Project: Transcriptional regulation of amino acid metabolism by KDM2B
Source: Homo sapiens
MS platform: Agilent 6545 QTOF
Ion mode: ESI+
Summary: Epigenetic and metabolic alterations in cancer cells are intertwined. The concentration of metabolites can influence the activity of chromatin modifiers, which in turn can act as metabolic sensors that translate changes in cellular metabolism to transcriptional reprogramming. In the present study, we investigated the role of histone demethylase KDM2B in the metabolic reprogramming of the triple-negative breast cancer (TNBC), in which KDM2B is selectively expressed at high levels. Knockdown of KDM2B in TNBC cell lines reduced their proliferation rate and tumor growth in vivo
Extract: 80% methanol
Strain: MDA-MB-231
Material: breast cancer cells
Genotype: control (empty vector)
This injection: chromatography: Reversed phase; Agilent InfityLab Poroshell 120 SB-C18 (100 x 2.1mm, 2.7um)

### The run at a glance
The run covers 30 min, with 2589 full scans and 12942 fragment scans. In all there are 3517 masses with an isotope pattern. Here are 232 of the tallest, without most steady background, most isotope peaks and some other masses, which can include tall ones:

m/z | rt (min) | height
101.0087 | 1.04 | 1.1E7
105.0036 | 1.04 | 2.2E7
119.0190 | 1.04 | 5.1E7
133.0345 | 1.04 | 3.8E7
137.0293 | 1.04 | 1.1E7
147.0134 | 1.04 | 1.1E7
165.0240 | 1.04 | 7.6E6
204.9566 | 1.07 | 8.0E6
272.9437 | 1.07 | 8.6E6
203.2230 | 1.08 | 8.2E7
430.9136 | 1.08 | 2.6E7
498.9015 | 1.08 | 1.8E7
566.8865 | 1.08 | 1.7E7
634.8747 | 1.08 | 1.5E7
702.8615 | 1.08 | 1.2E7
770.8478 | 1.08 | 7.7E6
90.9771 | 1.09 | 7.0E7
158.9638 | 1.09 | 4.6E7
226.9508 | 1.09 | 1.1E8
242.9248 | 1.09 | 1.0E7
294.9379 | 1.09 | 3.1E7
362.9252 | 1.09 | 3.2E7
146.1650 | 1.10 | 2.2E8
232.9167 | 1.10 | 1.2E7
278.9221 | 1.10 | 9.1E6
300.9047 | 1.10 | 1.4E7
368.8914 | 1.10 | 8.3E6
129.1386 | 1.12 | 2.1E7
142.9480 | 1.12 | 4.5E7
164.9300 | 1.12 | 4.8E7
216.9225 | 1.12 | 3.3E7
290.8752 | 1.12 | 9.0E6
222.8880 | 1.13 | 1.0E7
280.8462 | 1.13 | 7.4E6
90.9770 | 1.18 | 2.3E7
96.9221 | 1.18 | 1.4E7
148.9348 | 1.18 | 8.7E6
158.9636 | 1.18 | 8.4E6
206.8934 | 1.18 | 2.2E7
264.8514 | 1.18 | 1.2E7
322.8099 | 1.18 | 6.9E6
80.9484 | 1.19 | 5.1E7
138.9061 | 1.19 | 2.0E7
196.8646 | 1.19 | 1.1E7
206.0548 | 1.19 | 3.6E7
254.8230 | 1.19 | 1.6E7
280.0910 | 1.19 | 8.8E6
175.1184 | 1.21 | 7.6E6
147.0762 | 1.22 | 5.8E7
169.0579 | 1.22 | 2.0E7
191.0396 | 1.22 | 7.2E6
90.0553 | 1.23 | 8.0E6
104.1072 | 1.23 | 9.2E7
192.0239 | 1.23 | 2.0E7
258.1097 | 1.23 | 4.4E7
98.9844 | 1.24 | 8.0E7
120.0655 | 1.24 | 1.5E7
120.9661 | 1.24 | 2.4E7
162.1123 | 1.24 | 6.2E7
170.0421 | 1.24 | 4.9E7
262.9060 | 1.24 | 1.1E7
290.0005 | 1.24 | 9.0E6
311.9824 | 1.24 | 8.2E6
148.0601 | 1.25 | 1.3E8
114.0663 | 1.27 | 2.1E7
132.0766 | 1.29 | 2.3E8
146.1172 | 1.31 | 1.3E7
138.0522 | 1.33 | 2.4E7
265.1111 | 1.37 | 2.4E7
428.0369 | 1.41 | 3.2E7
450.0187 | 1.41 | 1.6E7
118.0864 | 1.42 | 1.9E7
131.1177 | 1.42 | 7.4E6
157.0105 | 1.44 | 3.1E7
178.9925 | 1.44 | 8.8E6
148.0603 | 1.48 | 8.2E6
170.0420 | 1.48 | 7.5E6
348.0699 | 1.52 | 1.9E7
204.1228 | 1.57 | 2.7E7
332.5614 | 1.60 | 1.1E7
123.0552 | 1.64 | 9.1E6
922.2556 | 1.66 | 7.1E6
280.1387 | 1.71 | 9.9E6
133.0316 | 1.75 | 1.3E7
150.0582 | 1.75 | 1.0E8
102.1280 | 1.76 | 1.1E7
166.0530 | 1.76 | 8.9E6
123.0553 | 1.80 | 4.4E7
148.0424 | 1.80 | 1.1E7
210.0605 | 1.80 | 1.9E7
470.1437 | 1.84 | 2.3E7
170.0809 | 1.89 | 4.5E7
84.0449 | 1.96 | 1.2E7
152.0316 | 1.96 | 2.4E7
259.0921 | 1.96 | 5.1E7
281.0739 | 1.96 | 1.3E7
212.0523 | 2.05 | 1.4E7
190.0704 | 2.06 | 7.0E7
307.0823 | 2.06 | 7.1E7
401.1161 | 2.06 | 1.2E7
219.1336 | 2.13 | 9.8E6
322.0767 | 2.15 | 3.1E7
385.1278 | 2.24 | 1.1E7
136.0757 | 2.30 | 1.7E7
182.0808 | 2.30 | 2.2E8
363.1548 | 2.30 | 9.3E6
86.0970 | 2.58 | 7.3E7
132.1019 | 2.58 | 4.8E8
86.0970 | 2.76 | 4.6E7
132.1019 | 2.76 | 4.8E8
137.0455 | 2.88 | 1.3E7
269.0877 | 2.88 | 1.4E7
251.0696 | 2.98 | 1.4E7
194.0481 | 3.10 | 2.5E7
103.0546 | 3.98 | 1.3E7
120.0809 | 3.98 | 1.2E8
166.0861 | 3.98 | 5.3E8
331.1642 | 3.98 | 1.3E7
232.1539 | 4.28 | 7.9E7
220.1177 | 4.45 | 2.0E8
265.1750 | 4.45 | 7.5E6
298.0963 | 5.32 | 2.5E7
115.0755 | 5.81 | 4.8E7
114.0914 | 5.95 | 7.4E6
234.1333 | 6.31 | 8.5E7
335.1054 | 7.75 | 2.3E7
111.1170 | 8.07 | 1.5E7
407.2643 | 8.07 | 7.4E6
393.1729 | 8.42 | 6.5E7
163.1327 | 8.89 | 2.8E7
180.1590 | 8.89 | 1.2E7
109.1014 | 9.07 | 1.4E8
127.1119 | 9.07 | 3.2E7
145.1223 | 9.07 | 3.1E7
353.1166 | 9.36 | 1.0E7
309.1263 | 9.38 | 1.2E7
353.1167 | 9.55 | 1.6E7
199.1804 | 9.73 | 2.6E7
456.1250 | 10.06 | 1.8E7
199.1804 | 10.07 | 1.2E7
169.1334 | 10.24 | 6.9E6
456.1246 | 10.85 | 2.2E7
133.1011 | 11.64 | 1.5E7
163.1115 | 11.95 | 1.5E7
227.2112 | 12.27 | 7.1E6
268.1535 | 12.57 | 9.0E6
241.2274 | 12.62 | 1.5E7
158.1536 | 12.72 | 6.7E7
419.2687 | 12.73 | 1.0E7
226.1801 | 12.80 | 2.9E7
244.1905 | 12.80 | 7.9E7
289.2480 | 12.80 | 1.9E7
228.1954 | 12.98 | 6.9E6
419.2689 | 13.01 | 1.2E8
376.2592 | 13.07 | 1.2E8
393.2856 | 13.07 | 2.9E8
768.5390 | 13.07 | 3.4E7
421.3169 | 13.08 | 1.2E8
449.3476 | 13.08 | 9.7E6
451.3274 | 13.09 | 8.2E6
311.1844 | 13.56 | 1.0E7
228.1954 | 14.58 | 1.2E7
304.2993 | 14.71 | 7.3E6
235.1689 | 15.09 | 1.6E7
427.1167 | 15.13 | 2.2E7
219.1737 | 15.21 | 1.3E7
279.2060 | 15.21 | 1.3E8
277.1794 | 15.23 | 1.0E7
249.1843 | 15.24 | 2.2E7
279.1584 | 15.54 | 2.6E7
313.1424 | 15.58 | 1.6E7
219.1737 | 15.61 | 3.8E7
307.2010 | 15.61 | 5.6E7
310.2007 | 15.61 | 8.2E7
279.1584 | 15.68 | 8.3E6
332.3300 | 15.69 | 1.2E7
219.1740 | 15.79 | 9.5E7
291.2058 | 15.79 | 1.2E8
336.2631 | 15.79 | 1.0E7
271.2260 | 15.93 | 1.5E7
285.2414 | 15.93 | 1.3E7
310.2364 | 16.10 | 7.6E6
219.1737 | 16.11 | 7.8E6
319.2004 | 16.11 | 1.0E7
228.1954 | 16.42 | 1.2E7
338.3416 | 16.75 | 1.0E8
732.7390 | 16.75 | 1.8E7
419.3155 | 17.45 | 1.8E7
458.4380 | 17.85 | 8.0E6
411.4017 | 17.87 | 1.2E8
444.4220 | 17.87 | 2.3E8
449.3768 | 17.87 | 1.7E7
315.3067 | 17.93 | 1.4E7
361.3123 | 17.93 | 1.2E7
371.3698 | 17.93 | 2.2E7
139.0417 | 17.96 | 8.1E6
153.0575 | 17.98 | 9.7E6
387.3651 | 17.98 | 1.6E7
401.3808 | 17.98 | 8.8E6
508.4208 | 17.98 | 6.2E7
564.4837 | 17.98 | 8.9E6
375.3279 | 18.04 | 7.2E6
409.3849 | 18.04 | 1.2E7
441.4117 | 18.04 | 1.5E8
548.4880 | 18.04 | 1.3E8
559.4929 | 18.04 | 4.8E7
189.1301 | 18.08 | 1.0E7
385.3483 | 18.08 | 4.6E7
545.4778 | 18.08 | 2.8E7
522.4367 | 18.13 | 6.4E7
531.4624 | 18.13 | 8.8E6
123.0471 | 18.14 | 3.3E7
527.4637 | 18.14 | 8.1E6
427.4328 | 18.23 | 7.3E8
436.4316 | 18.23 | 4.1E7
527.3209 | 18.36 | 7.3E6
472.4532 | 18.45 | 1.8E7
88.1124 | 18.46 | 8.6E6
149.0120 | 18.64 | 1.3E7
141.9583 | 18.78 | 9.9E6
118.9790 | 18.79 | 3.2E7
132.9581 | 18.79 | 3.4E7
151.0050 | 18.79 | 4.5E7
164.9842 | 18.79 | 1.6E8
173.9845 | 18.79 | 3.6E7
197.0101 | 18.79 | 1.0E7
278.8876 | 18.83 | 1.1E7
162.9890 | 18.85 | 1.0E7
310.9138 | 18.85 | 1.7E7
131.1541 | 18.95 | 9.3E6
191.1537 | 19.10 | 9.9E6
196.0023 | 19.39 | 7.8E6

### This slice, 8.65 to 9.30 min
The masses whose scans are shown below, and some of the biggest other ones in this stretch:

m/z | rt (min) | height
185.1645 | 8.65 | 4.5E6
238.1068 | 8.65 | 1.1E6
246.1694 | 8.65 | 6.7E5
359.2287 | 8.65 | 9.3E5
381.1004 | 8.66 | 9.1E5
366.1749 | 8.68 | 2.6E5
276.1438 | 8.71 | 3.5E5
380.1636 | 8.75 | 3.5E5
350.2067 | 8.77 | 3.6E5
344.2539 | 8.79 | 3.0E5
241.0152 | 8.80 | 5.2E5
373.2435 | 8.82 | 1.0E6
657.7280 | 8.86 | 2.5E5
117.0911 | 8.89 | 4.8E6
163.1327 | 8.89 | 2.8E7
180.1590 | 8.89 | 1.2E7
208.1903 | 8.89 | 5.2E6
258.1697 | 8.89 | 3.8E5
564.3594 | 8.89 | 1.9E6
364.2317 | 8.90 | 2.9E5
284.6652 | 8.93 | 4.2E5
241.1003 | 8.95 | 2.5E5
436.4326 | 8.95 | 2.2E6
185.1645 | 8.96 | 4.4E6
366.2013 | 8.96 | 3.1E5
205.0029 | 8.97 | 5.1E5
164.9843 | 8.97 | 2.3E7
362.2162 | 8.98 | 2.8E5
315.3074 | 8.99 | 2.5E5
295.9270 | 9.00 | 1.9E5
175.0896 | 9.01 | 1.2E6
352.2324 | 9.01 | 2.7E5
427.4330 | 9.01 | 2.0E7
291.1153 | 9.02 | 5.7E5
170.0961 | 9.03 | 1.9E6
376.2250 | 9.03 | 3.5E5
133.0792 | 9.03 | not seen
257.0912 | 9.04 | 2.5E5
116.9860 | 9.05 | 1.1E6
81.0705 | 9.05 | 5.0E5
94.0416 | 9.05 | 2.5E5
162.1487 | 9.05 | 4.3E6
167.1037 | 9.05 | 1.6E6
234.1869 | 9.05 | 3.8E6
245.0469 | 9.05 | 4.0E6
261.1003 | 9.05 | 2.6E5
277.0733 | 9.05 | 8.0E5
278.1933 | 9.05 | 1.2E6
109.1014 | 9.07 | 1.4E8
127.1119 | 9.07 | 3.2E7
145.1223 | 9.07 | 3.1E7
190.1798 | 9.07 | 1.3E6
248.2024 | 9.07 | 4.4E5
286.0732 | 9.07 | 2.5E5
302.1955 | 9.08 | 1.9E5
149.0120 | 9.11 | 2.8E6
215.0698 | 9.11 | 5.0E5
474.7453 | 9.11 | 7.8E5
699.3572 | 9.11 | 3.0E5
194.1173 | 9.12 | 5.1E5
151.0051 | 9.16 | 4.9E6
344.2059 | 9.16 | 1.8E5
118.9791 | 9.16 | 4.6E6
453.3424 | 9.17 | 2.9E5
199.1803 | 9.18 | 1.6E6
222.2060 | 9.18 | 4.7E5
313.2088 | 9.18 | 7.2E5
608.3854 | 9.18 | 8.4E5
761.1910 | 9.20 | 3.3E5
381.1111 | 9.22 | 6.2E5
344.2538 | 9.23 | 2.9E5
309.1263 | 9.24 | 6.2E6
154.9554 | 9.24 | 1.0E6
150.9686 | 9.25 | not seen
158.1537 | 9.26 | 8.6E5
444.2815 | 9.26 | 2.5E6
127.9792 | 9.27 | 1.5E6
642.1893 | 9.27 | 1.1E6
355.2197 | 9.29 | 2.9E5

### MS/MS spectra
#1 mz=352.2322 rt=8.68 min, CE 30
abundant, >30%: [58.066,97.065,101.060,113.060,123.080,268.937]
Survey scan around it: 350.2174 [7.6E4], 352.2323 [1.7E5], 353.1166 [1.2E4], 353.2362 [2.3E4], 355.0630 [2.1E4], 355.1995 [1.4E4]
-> Ion formula probably C16H34NO7+. (p = 0.74).
Peaks: 123.080: C8H11O+ | 113.060: C6H9O2+ | 101.060: C5H9O2+ | 97.065: C6H9O+ | 58.066: C3H8N+
Chance of each structure for C16H30O7 [M+NH4]+: C=CCOCC1COCCOCCOCCOCCOCCO1: 0.12 | none of these: 0.88

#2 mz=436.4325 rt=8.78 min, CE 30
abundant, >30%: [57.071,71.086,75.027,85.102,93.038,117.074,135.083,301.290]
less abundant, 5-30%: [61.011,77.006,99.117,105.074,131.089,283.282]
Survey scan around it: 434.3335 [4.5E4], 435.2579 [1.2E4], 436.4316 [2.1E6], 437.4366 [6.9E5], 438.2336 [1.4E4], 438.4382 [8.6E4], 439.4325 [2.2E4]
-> Fragments with one fitting formula: 99.117 C7H15+, 85.102 C6H13+, 71.086 C5H11+.

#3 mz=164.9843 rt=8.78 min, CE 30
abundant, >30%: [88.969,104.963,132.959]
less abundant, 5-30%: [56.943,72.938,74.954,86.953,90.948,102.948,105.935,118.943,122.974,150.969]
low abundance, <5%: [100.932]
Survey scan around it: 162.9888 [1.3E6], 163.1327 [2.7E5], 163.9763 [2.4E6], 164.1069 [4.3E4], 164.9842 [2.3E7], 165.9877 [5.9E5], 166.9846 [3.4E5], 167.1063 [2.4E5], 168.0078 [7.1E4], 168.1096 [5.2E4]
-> Reads as inorganic or metal-containing ion. (p = 0.80)

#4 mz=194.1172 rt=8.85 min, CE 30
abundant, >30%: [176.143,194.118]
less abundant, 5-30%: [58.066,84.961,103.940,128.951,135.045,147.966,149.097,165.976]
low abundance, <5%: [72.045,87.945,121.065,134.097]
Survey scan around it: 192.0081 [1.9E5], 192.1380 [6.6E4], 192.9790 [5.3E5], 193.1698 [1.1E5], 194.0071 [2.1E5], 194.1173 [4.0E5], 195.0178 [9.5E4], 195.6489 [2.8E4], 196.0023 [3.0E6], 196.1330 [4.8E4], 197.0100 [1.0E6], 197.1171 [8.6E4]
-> Ion formula probably C11H16NO2+. Another ion of the same compound would help confirm this.

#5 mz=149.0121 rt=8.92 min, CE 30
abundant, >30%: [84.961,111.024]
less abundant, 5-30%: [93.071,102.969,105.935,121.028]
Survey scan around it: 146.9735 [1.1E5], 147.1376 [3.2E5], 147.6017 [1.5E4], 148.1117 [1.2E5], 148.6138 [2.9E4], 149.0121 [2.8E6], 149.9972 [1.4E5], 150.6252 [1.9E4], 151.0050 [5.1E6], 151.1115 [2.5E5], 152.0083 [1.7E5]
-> Reads as inorganic or metal-containing ion. A better scan would help confirm this. (p = 0.78)

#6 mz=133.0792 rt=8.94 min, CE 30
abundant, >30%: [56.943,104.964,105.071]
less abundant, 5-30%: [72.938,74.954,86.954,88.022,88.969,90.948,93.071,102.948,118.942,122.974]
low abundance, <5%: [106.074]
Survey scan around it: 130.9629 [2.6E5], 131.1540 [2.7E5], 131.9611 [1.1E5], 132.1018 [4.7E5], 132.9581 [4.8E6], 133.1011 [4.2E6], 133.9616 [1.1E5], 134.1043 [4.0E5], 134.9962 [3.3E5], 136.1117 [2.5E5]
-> Ion formula probably C5H13N2S+. Some main peaks are unassigned, so the spectrum may be mixed.

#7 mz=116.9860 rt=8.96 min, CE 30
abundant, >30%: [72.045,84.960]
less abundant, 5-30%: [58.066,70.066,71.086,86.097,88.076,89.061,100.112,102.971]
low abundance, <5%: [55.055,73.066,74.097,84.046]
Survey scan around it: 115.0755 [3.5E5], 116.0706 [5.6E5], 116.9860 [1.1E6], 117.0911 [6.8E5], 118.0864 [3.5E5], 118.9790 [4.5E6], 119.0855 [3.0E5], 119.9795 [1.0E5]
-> Precursor loses CH4O to 84.960.

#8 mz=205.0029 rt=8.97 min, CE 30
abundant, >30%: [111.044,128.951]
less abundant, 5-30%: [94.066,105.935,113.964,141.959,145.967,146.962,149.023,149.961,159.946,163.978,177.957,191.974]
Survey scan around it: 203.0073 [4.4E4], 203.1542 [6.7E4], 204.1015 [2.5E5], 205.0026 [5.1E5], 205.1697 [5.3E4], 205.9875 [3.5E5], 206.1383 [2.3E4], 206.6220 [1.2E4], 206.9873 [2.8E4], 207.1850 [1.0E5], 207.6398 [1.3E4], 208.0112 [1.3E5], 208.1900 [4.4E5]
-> Reads as inorganic or metal-containing ion. (p = 0.80)

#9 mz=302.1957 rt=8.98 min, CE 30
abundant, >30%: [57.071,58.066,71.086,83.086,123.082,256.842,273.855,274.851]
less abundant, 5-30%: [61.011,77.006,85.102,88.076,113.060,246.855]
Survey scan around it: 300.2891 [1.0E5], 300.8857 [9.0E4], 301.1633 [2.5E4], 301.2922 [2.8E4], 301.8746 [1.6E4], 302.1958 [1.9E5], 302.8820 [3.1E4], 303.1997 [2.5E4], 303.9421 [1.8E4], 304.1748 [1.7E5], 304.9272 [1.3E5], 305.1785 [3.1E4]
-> Ion formula C15H28NO5+; adduct and structure open. A better scan would help confirm this.

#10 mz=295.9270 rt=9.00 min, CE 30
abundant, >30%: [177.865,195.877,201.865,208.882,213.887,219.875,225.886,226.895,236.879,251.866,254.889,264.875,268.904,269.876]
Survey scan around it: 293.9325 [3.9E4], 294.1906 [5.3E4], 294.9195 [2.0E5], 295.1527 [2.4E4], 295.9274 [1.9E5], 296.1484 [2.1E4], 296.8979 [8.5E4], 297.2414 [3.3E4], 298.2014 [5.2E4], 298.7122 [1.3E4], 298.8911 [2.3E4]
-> Reads as inorganic or metal-containing ion. (p = 0.80)

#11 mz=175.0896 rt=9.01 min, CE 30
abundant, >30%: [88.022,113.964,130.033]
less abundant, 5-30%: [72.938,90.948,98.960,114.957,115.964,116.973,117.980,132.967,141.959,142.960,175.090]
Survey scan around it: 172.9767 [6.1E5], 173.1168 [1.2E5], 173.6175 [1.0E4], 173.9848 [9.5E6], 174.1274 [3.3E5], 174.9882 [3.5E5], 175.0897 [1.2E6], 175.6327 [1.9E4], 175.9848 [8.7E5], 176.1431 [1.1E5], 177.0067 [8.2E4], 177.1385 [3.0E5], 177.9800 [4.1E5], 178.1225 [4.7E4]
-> [M+H]+ of C7H14N2OS; best candidate, uncertain: N,N-dimethylmorpholine-4-carbothioamide, CN(C)C(=S)N1CCOCC1. (p = 0.54).
Peaks: 175.090: C7H15N2OS+ precursor | 130.033: C5H8NOS+ loss of C2H7N | 88.022: C3H6NS+ loss of C4H9NO
Chance of each structure for C7H14N2OS [M+H]+: N,N-dimethylmorpholine-4-carbothioamide, CN(C)C(=S)N1CCOCC1: 0.54 | none of these: 0.46

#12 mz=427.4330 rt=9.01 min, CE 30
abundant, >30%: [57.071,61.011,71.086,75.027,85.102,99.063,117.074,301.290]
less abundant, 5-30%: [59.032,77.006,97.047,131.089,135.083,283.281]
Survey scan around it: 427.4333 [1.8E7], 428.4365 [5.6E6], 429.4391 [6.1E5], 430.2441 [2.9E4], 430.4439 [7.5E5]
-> Fragments with one fitting formula: 85.102 C6H13+, 71.086 C5H11+.

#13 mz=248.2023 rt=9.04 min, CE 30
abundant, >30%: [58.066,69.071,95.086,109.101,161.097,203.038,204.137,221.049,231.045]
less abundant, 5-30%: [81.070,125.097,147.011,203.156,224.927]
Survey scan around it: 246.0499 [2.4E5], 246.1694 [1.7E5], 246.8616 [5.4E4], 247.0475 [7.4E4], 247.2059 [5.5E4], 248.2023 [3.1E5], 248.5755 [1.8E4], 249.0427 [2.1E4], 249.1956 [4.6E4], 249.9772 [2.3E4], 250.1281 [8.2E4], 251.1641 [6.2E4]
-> Fragments with one fitting formula: 125.097 C8H13O+, 109.101 C8H13+, 95.086 C7H11+, 81.070 C6H9+.

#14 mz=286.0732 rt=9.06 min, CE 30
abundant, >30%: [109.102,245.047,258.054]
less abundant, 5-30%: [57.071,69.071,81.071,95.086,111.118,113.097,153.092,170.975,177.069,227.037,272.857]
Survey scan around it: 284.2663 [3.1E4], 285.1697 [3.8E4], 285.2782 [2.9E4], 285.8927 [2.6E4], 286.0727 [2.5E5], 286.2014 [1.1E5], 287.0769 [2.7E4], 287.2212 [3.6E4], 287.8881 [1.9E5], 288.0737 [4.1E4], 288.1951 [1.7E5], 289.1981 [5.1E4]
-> Fragments with one fitting formula: 113.097 C7H13O+.

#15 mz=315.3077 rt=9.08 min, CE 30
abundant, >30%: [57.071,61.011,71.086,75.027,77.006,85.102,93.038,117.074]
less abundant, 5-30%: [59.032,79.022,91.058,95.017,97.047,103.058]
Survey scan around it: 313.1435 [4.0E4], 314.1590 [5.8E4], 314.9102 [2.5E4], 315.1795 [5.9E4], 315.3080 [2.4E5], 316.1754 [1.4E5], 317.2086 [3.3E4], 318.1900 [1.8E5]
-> Fragments with one fitting formula: 85.102 C6H13+, 71.086 C5H11+.

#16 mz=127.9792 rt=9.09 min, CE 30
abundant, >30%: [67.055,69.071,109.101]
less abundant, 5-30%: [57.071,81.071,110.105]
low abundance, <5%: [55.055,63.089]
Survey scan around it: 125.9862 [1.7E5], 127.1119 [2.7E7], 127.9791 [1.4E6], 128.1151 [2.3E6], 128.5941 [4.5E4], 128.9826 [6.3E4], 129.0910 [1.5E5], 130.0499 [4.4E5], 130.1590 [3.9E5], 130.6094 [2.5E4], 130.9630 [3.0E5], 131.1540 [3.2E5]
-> Reads as iron adduct ion (FeC3H6NO+). A better scan would help confirm this. (p = 0.92) The spectrum may be mixed.

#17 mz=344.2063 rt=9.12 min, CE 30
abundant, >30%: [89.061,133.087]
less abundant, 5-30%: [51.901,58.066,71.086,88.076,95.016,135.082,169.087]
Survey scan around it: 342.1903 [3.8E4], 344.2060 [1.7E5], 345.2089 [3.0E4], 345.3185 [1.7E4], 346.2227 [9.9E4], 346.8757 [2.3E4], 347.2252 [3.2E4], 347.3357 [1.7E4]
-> Ion formula probably C17H30NO6+. (p = 0.73).
Peaks: 169.087: C9H13O3+ loss of C8H17NO3 | 135.082: C9H11O+ | 133.087: C6H13O3+ | 89.061: C4H9O2+ | 71.086: C5H11+

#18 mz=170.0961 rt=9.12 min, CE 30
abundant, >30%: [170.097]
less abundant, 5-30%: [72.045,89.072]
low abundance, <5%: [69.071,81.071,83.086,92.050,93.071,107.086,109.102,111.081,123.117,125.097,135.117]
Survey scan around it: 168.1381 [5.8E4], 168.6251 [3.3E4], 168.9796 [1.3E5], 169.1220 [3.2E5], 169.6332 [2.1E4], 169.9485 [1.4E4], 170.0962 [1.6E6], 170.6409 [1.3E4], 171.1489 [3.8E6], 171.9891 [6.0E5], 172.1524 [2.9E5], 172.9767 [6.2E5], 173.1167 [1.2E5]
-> Ion formula C12H12N+; adduct and structure open.

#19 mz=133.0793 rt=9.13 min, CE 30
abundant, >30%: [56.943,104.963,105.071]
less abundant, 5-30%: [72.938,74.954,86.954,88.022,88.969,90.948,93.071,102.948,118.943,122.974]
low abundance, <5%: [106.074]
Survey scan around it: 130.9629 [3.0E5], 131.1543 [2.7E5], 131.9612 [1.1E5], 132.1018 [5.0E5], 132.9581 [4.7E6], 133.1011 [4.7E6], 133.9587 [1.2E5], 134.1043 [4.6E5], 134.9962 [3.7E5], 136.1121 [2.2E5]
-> Ion formula probably C5H13N2S+. Some main peaks are unassigned, so the spectrum may be mixed.

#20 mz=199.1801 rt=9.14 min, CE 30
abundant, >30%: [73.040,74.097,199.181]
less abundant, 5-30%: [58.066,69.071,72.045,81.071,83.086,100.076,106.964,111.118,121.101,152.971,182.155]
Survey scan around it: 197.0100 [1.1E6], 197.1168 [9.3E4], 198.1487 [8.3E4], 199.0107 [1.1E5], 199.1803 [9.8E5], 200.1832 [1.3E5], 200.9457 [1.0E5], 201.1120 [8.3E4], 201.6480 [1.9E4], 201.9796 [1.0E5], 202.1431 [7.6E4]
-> Ion C11H23N2O+, likely [M+H]+ of C11H22N2O; structure open. (p = 0.90).
Peaks: 199.181: C11H23N2O+ precursor | 182.155: C11H20NO+ loss of NH3 | 121.101: C9H13+ | 111.118: C8H15+ loss of C3H8N2O | 100.076: C5H10NO+ loss of C6H13N | 83.086: C6H11+ loss of C5H12N2O | 81.071: C6H9+ loss of C5H14N2O | 74.097: C4H12N+ loss of C7H11NO | 73.040: C2H5N2O+ loss of C9H18 | 72.045: C3H6NO+ loss of C8H17N | 69.071: C5H9+ loss of C6H14N2O | 58.066: C3H8N+ loss of C8H15NO
Chance of each structure for C11H22N2O [M+H]+: 3-cyclohexyl-1,1-diethylurea, CCN(CC)C(=O)NC1CCCCC1: 0.10 | none of these: 0.90

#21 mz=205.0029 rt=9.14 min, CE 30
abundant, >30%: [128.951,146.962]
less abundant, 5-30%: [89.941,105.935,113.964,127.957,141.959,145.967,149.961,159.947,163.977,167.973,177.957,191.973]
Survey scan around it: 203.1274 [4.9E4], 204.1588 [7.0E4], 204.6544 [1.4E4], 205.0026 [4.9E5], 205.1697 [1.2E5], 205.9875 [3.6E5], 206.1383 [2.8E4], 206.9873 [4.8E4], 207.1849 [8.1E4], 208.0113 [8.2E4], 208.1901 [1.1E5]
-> Reads as inorganic or metal-containing ion. (p = 0.80)

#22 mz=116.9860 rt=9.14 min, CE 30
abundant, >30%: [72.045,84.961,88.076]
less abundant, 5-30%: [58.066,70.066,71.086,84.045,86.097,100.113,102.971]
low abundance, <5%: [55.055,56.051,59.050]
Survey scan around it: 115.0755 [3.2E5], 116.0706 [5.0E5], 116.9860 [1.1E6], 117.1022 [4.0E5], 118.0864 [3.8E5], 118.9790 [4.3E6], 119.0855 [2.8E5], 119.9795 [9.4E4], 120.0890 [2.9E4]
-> Precursor loses CH4O to 84.961.

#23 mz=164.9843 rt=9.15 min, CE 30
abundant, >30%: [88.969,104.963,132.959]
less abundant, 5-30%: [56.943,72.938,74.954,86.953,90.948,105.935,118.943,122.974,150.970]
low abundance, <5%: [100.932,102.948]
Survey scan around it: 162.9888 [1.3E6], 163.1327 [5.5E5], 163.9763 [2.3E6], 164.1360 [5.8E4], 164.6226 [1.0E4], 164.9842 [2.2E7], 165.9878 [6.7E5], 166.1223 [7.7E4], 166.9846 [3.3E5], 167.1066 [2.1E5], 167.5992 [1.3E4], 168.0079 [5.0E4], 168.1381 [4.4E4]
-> Reads as inorganic or metal-containing ion. (p = 0.80)

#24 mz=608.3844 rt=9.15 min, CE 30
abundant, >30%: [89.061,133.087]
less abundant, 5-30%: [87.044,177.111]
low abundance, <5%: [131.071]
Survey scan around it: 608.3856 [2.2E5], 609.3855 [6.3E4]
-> [M+NH4]+ of C26H54O14. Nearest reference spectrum HO-PEG13-OH, OCCOCCOCCOCCOCCOCCOCCOCCOCCOCCOCCOCCOCCO; the fit is partial, so an isomer is as likely.
Peaks: 133.087: C6H13O3+ | 89.061: C4H9O2+ | 87.044: C4H7O2+

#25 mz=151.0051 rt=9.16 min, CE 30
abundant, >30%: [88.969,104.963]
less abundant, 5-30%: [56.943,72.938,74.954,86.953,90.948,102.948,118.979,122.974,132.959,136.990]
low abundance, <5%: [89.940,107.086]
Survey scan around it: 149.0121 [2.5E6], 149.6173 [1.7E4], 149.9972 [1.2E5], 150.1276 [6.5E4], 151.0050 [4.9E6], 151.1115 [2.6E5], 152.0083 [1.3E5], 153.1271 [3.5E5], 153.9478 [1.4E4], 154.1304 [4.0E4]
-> Reads as inorganic or metal-containing ion. (p = 0.80)

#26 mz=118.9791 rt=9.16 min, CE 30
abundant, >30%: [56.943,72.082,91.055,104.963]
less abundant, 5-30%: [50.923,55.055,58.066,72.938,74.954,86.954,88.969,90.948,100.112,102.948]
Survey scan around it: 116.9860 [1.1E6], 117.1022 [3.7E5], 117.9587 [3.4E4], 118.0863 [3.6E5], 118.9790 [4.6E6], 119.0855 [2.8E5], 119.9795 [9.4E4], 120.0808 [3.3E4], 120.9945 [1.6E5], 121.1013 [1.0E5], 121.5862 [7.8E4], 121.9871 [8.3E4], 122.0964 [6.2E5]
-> Reads as inorganic or metal-containing ion. (p = 0.80)

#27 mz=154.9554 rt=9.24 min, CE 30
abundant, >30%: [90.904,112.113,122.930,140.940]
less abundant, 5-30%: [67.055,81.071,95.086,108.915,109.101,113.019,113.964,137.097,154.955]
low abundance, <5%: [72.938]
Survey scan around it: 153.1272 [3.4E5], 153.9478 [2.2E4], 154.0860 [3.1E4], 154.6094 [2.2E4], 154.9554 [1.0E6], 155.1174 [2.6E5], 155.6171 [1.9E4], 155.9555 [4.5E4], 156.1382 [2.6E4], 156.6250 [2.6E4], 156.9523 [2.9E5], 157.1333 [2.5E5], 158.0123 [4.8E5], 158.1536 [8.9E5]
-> Precursor loses CH4O to 122.930.

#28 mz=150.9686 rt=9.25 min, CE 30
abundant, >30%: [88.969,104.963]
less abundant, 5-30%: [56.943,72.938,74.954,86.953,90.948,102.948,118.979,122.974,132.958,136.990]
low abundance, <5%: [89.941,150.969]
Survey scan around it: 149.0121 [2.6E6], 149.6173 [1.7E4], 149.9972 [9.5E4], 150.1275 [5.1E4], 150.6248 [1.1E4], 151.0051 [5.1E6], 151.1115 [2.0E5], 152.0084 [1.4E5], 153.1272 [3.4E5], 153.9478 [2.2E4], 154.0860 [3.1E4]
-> Reads as inorganic or metal-containing ion. (p = 0.80)

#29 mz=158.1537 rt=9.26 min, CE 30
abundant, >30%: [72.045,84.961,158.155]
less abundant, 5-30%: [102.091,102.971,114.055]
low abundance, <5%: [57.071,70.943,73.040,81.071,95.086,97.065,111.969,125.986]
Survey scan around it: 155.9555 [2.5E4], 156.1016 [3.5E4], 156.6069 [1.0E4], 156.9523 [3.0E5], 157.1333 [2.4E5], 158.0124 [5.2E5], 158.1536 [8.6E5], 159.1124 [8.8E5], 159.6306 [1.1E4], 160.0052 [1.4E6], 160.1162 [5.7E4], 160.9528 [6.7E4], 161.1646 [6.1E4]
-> Ion C9H20NO+, likely [M+H]+ of C9H19NO; structure open.

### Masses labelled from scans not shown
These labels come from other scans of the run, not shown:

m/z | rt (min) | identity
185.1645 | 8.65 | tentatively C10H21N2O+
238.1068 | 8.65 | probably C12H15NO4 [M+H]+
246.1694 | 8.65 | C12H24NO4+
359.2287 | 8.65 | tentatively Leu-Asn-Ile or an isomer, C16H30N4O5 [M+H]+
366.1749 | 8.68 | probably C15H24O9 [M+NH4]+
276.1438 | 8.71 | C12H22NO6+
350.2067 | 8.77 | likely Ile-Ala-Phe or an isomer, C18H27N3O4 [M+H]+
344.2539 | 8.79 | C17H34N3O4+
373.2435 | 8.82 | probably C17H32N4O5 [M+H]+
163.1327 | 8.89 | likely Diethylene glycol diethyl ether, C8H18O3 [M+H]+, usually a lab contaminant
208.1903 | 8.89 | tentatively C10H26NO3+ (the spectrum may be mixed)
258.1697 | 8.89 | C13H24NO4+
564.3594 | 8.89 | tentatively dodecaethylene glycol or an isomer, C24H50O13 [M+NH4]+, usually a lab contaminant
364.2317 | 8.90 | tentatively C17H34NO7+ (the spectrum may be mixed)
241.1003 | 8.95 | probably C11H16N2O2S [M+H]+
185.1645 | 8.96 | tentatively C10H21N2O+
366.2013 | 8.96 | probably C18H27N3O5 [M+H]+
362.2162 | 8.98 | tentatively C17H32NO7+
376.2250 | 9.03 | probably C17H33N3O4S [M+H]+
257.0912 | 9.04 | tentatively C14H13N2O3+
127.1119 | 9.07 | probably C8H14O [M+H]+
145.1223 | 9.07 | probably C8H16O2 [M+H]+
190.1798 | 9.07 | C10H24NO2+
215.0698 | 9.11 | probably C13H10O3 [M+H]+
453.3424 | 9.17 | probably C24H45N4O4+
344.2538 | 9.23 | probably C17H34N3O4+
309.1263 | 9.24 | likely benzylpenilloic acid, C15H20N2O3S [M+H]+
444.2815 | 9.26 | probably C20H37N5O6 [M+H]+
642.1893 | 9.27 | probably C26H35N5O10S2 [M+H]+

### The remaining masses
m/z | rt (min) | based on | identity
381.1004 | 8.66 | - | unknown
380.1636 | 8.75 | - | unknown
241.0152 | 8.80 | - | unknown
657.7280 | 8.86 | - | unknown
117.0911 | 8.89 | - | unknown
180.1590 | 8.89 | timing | probably [M+NH4]+ of the molecule that gives 163.1327 (likely Diethylene glycol diethyl ether), usually a lab contaminant
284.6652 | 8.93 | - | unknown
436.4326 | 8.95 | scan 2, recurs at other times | unknown (perhaps background, or a peak's tail)
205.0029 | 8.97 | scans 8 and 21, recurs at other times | probably an inorganic or metal-containing ion (perhaps background, or a peak's tail)
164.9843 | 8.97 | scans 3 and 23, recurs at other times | probably an inorganic or metal-containing ion (perhaps background, or a peak's tail)
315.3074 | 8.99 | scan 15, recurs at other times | unknown (perhaps background, or a peak's tail)
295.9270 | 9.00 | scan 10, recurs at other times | probably an inorganic or metal-containing ion (perhaps background, or a peak's tail)
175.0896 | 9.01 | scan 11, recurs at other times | tentatively N,N-dimethylmorpholine-4-carbothioamide, C7H14N2OS [M+H]+ (perhaps background, or a peak's tail)
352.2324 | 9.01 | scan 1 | tentatively C16H34NO7+
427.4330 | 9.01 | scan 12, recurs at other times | unknown (perhaps background, or a peak's tail)
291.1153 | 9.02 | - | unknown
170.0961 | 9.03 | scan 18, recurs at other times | probably C12H12N+ (perhaps background, or a peak's tail)
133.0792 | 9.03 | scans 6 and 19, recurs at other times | tentatively C5H13N2S+ (the spectrum may be mixed) (not in the survey scan, so doubtful) (perhaps background, or a peak's tail)
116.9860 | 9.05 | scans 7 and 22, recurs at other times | unknown (perhaps background, or a peak's tail)
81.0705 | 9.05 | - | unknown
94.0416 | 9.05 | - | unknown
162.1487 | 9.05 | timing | probably [M+NH4]+ of the molecule that gives 145.1223 (C8H16O2)
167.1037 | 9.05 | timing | probably [M+Na]+ of the molecule that gives 145.1223 (C8H16O2)
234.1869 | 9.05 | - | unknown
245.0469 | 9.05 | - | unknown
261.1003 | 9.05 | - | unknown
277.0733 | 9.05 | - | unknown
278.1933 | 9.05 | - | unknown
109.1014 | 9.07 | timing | probably [M+H-2H2O]+ of the molecule that gives 145.1223 (C8H16O2)
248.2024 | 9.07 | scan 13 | unknown
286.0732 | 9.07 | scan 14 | unknown
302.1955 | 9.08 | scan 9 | probably C15H28NO5+
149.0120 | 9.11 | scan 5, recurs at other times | probably an inorganic or metal-containing ion (perhaps background, or a peak's tail)
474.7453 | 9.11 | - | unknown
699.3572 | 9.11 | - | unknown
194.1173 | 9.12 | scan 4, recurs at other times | tentatively C11H16NO2+ (perhaps background, or a peak's tail)
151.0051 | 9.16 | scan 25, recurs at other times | probably an inorganic or metal-containing ion (perhaps background, or a peak's tail)
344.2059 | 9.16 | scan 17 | tentatively C17H30NO6+
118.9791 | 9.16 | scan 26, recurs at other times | probably an inorganic or metal-containing ion (perhaps background, or a peak's tail)
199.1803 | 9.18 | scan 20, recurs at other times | probably C11H22N2O [M+H]+ (perhaps background, or a peak's tail)
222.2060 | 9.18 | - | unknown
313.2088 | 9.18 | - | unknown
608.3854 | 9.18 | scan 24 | tentatively HO-PEG13-OH or an isomer, C26H54O14 [M+NH4]+, usually a lab contaminant
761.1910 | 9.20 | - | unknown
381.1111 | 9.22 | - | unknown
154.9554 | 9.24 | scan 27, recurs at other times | unknown (perhaps background, or a peak's tail)
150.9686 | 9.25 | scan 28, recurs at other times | probably an inorganic or metal-containing ion (not in the survey scan, so doubtful) (perhaps background, or a peak's tail)
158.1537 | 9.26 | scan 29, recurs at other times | probably C9H19NO [M+H]+ (perhaps background, or a peak's tail)
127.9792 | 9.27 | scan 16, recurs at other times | probably an iron adduct ion (perhaps background, or a peak's tail)
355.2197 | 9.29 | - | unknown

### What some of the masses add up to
- At 8.89 min, 2 masses probably come from one molecule, likely Diethylene glycol diethyl ether (C8H18O3), usually a lab contaminant: 163.1327 [M+H]+ and 180.1590 [M+NH4]+.
- At 9.07 min, 4 masses probably come from one molecule, C8H16O2: 145.1223 [M+H]+, 167.1037 [M+Na]+, 162.1487 [M+NH4]+ and 109.1014 [M+H-2H2O]+.